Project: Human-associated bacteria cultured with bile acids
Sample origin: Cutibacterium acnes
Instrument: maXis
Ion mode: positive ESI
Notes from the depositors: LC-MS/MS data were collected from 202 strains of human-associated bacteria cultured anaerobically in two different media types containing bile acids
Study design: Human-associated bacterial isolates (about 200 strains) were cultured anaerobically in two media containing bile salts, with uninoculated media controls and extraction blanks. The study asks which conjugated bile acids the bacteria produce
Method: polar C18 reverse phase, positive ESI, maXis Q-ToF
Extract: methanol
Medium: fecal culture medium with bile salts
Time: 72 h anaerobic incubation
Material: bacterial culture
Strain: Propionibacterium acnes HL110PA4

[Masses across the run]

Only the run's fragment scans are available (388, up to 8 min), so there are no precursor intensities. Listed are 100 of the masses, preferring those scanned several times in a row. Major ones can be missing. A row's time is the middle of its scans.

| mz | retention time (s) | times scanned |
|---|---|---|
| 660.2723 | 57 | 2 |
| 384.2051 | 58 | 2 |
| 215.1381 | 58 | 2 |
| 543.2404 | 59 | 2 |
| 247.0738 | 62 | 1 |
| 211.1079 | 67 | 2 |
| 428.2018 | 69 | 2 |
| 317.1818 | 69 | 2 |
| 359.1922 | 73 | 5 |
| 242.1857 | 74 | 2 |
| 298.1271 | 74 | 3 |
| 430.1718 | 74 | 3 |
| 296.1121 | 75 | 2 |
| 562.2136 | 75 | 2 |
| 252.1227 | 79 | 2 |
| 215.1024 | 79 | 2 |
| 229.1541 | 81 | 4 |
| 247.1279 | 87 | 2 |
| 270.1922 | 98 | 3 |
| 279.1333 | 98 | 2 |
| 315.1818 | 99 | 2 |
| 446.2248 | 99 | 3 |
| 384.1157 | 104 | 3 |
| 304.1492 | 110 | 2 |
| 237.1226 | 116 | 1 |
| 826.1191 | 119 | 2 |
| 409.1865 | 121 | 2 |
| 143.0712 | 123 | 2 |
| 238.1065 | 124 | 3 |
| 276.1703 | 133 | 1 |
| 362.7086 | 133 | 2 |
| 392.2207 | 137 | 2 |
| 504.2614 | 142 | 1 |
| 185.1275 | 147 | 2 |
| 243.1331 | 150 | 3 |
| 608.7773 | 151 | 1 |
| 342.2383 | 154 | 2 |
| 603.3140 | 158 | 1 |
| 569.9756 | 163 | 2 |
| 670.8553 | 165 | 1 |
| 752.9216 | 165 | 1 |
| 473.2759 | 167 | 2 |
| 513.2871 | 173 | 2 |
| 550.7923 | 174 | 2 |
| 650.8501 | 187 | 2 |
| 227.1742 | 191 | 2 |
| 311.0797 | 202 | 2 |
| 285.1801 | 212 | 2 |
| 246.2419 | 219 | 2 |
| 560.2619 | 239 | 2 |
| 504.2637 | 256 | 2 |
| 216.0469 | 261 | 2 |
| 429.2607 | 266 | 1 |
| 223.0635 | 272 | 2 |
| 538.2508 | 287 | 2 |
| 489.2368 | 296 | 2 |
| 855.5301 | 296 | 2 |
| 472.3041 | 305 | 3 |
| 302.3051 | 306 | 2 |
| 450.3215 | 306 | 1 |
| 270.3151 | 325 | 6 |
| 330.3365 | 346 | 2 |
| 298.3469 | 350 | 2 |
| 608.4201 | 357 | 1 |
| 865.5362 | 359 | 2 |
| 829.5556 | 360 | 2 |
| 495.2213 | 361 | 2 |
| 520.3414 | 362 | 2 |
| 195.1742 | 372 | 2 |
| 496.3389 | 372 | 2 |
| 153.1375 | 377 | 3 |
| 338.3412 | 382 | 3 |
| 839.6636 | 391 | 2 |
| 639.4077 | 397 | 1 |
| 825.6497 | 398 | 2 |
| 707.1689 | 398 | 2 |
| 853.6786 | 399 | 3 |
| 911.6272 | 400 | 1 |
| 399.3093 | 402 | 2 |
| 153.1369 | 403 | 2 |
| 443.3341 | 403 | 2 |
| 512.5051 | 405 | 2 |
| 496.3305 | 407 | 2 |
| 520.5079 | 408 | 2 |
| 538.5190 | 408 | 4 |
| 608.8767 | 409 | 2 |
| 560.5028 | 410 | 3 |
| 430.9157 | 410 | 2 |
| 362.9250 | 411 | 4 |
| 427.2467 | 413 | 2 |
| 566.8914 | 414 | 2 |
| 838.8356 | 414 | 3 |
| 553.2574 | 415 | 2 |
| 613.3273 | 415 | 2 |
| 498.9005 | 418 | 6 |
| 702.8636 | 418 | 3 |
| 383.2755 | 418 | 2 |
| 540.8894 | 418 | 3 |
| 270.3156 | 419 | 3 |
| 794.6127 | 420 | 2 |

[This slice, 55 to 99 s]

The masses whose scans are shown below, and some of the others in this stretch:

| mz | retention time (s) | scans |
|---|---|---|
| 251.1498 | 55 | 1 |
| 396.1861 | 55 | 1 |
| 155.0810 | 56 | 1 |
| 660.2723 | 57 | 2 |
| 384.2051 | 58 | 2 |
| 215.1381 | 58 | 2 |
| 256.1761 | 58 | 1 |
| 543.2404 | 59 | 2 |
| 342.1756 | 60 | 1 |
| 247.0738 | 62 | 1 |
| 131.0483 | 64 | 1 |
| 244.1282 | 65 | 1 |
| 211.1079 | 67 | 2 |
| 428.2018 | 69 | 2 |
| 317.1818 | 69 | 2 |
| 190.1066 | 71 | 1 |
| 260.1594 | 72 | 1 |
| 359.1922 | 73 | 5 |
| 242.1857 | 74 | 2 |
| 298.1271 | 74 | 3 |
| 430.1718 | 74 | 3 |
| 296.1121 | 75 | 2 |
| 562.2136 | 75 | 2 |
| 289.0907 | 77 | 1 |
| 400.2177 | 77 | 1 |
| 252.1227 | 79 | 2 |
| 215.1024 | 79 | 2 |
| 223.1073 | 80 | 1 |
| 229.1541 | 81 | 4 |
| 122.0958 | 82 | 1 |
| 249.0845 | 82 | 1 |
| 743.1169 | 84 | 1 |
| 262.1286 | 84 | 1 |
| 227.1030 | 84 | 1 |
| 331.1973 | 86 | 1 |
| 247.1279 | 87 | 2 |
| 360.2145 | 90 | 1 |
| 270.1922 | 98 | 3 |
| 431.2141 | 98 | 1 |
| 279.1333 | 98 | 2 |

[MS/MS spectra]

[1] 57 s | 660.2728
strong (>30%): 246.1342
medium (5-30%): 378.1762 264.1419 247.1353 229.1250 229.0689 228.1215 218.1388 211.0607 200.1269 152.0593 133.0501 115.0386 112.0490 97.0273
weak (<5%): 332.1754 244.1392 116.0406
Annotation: By mass alone: 115.0386 C5H7O3+. Ranked ion formulas (unconfirmed): C34H41F3N3O5S+, score 0.22. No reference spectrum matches.

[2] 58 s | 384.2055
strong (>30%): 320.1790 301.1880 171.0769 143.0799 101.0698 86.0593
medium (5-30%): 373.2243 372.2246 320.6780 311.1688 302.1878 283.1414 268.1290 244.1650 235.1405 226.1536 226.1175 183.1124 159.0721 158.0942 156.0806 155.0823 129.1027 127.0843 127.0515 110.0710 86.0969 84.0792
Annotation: By mass alone: 156.0806 C11H10N+, 129.1027 C6H13N2O+, 110.0710 C5H8N3+, 86.0969 C5H12N+, 86.0593 C4H8NO+. No formula scored well. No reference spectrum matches.

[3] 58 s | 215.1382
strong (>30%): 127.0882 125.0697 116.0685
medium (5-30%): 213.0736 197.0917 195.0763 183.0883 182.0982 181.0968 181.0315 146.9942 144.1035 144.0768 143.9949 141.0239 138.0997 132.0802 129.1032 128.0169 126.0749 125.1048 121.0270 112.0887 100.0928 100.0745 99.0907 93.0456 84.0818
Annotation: Composition C10H19N2O3+; not identified further. This scan alone may not settle the call.

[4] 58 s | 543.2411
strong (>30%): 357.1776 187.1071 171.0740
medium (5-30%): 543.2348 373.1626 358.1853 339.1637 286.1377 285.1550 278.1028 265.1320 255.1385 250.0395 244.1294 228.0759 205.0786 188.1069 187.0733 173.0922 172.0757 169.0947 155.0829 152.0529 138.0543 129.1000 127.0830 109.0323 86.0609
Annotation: Likely formula C22H34N6O10 ([M+H]+, ion C22H35N6O10+). This scan alone may not settle the call. Estimated probability 0.85.
Fragment ions:
  543.2348: C22H35N6O10+ (precursor)
  255.1385: C17H19O2+
  244.1294: C10H18N3O4+
  228.0759: C12H10N3O2+
  188.1069: C12H14NO+
  187.1071: C8H15N2O3+
  187.0733: C8H7N6+
  173.0922: C7H13N2O3+
  171.0740: C5H9N5O2+•
  138.0543: C7H8NO2+
  86.0609: C4H8NO+

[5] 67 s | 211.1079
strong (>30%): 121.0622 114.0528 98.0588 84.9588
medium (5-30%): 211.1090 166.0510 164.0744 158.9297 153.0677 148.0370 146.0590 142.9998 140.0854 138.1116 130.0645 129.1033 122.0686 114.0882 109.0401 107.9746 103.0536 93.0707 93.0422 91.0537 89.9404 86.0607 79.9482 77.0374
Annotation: Likely formula C10H14N2O3 ([M+H]+, ion C10H15N2O3+).

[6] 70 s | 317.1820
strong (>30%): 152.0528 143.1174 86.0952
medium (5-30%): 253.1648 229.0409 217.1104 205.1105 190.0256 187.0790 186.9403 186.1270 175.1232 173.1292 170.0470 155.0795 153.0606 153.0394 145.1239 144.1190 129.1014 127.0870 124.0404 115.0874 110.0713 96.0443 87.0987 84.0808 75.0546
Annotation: Composition C13H25N4O5+; not identified further. This scan alone may not settle the call.

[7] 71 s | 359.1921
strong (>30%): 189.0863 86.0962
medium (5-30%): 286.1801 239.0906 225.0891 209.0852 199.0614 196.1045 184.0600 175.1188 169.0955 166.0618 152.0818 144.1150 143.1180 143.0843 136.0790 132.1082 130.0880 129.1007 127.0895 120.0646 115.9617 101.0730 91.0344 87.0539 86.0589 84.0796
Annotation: Likely formula C15H26N4O6 ([M+H]+, ion C15H27N4O6+). Estimated probability 0.92. Likely class: Carboxylic acids and derivatives. This scan alone may not settle the call.
Fragment ions:
  239.0906: C12H15O5+ (C3H12N4O lost)
  189.0863: C7H13N2O4+ (C8H14N2O2 lost)
  184.0600: C8H10NO4+ (C7H17N3O2 lost)
  175.1188: C6H15N4O2+ (C9H12O4 lost)
  166.0618: C7H8N3O2+ (C8H19NO4 lost)
  152.0818: C7H10N3O+
  143.1180: C7H15N2O+
  86.0962: C5H12N+
Chance of each structure for C15H26N4O6 [M+H]+:
  CC(C)CC(NC(=O)CN)C(=O)N1CC(O)CC1C(=O)NCC(=O)O (in silico): 0.09
  CCC(C)C(NC(=O)CN)C(=O)N1CC(O)CC1C(=O)NCC(=O)O (in silico): 0.04
  not listed: 0.87

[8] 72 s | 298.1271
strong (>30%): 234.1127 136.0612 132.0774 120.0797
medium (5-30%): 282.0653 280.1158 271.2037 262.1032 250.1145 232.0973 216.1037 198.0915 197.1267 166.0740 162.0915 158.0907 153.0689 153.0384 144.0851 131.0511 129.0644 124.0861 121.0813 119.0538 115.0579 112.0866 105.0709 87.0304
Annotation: Ion formula probably C14H20NO6+. This scan alone may not settle the call.

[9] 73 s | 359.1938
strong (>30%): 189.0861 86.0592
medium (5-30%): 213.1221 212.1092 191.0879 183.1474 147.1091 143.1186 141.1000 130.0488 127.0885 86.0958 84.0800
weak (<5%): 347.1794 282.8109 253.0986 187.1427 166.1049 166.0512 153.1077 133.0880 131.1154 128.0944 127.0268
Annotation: Likely formula C15H26N4O6 ([M+H]+, ion C15H27N4O6+). Estimated probability 0.93. Likely class: Carboxylic acids and derivatives. This scan alone may not settle the call.
Fragment ions:
  213.1221: C10H17N2O3+ (C5H10N2O3 lost)
  189.0861: C7H13N2O4+ (C8H14N2O2 lost)
  143.1186: C7H15N2O+
  86.0958: C5H12N+
  86.0592: C4H8NO+
  84.0800: C5H10N+
Chance of each structure for C15H26N4O6 [M+H]+:
  CC(C)CC(NC(=O)CN)C(=O)N1CC(O)CC1C(=O)NCC(=O)O (in silico): 0.09
  CCC(C)C(NC(=O)CN)C(=O)N1CC(O)CC1C(=O)NCC(=O)O (in silico): 0.04
  not listed: 0.87

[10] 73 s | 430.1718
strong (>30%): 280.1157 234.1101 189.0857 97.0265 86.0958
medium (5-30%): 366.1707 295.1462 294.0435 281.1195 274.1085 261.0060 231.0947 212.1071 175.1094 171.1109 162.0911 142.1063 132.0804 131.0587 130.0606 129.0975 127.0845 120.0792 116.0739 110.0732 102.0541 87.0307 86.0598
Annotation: Composition C19H28NO10+; not identified further. This scan alone may not settle the call.

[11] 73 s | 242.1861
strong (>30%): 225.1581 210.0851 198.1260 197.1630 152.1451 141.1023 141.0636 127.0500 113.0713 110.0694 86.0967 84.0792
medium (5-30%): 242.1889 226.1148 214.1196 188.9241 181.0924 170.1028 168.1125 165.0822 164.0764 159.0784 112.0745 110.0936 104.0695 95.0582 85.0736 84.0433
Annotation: Ion formula probably C12H24N3O2+. This scan alone may not settle the call. Much of the strong signal is not assigned to this ion.

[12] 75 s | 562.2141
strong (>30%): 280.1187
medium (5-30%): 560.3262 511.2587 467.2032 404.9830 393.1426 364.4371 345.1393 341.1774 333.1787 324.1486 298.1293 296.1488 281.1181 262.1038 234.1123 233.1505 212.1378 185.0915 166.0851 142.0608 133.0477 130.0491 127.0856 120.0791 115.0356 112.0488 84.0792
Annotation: Ion formula probably C24H36NO14+. This scan alone may not settle the call. Estimated probability 0.72.
Fragment ions:
  345.1393: C12H25O11+
  298.1293: C14H20NO6+
  296.1488: C15H22NO5+
  281.1181: C18H17O3+
  280.1187: C14H18NO5+
  234.1123: C13H16NO3+
  130.0491: C5H8NO3+

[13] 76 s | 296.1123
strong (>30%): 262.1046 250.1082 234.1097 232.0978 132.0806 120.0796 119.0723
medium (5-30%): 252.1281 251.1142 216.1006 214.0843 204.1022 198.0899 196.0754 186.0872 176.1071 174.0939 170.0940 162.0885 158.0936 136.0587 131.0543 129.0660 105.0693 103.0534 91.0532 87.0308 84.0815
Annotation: Likely formula C14H17NO6 ([M+H]+, ion C14H18NO6+). Estimated probability 0.86.
Fragment ions:
  250.1082: C13H16NO4+ (CH2O2 lost)
  232.0978: C13H14NO3+ (CH2O2 + H2O lost)
  216.1006: C13H14NO2+ (CH4O4 lost)
  214.0843: C10H14O5+•
  204.1022: C12H14NO2+ (C2H4O4 lost)
  196.0754: C13H10NO+
  176.1071: C11H14NO+ (C3H4O5 lost)
  132.0806: C9H10N+ (C5H8O6 lost)
  119.0723: C8H9N+•
  105.0693: C8H9+ (C6H9NO6 lost)
  103.0534: C8H7+ (C6H11NO6 lost)
  84.0815: C5H10N+
Chance of each structure for C14H17NO6 [M+H]+:
  2-[[(1R)-1-carboxy-2-phenylethyl]amino]pentanedioic acid, O=C(O)CCC(NC(Cc1ccccc1)C(=O)O)C(=O)O: 0.19
  not listed: 0.81

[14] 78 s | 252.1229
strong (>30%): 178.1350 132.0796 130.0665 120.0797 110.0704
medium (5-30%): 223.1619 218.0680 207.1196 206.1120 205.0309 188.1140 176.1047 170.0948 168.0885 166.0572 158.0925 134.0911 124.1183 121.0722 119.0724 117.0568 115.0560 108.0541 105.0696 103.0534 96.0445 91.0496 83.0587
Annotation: Likely formula C13H17NO4 ([M+H]+, ion C13H18NO4+).

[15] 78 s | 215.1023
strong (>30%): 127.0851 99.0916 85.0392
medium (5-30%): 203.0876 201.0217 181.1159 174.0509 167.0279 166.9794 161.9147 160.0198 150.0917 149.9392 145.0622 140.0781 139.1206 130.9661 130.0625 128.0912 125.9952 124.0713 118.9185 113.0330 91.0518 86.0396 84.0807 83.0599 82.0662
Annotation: Composition C9H15N2O4+; not identified further. This scan alone may not settle the call.

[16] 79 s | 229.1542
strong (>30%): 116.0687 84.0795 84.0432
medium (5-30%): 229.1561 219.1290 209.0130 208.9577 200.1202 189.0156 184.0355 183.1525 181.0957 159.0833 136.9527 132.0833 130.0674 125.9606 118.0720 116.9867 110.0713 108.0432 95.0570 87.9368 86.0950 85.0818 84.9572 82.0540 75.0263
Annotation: Composition C11H21N2O3+; not identified further. This scan alone may not settle the call. Much of the strong signal is not assigned to this ion.

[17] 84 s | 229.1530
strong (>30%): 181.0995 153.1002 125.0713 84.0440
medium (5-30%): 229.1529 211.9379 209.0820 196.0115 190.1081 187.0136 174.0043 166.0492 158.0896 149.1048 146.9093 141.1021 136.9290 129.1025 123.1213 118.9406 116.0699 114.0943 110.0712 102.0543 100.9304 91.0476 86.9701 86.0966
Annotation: By mass alone: 129.1025 C6H13N2O+, 116.0699 C5H10NO2+, 102.0543 C4H8NO2+, 86.0966 C5H12N+, 84.0440 C4H6NO+. Possible markers: 86.0966 (leucine or isoleucine immonium), 84.0440 (glutamate or glutamine fragment). No formula scored well. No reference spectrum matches.

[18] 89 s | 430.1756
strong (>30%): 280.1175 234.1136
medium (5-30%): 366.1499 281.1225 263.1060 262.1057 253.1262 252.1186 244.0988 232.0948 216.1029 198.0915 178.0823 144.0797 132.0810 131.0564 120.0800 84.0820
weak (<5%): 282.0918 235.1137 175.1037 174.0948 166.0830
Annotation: By mass alone: 132.0810 C9H10N+, 120.0800 C8H10N+. No formula scored well. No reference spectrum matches.

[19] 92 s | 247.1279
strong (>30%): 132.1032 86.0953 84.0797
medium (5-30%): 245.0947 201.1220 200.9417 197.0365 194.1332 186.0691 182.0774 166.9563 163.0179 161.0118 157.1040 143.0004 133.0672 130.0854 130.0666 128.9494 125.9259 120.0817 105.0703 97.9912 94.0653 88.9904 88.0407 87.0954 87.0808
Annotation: Composition C10H19N2O5+; not identified further. This scan alone may not settle the call.

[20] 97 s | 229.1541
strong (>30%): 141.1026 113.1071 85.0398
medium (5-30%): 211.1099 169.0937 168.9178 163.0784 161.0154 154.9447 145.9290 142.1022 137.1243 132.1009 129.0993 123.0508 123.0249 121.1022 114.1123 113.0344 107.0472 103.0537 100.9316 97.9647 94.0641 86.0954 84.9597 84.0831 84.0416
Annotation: Likely formula C11H20N2O3 ([M+H]+, ion C11H21N2O3+).

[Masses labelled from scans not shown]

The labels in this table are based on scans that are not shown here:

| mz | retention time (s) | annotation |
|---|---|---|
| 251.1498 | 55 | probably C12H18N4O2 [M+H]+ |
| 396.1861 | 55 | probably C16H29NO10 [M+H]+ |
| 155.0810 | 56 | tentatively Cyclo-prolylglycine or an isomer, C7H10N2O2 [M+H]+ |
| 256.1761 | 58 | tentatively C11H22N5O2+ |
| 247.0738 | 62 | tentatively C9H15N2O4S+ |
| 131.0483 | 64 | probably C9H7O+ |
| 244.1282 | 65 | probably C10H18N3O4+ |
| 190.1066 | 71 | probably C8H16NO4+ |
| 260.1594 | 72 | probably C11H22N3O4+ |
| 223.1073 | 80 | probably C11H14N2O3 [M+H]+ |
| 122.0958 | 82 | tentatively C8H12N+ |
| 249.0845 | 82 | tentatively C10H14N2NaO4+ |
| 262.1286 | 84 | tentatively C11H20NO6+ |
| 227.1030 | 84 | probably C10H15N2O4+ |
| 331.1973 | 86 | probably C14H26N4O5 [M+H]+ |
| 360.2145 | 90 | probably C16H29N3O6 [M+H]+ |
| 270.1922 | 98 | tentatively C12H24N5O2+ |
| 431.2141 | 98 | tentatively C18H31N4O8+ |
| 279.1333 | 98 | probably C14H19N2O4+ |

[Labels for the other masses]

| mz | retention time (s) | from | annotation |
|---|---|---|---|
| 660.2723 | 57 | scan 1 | unknown |
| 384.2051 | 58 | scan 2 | unknown |
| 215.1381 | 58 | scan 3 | probably C10H19N2O3+ |
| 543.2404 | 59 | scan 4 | probably C22H34N6O10 [M+H]+ |
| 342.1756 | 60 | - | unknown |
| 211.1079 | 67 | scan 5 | probably C10H14N2O3 [M+H]+ |
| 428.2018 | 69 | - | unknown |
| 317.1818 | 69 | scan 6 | probably C13H25N4O5+ |
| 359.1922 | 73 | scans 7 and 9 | probably C15H26N4O6 [M+H]+ |
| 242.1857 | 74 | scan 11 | tentatively C12H24N3O2+ (the spectrum may be mixed) |
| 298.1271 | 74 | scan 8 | tentatively C14H20NO6+ |
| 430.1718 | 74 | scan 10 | probably C19H28NO10+ |
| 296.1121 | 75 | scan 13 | probably C14H17NO6 [M+H]+ |
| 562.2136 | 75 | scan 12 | tentatively C24H36NO14+ |
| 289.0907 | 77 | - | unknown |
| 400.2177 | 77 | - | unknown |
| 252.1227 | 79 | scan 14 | probably C13H17NO4 [M+H]+ |
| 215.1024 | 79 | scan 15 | probably C9H15N2O4+ |
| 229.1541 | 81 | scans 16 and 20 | probably C11H20N2O3 [M+H]+ |
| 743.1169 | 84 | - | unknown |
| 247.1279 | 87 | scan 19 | probably C10H19N2O5+ |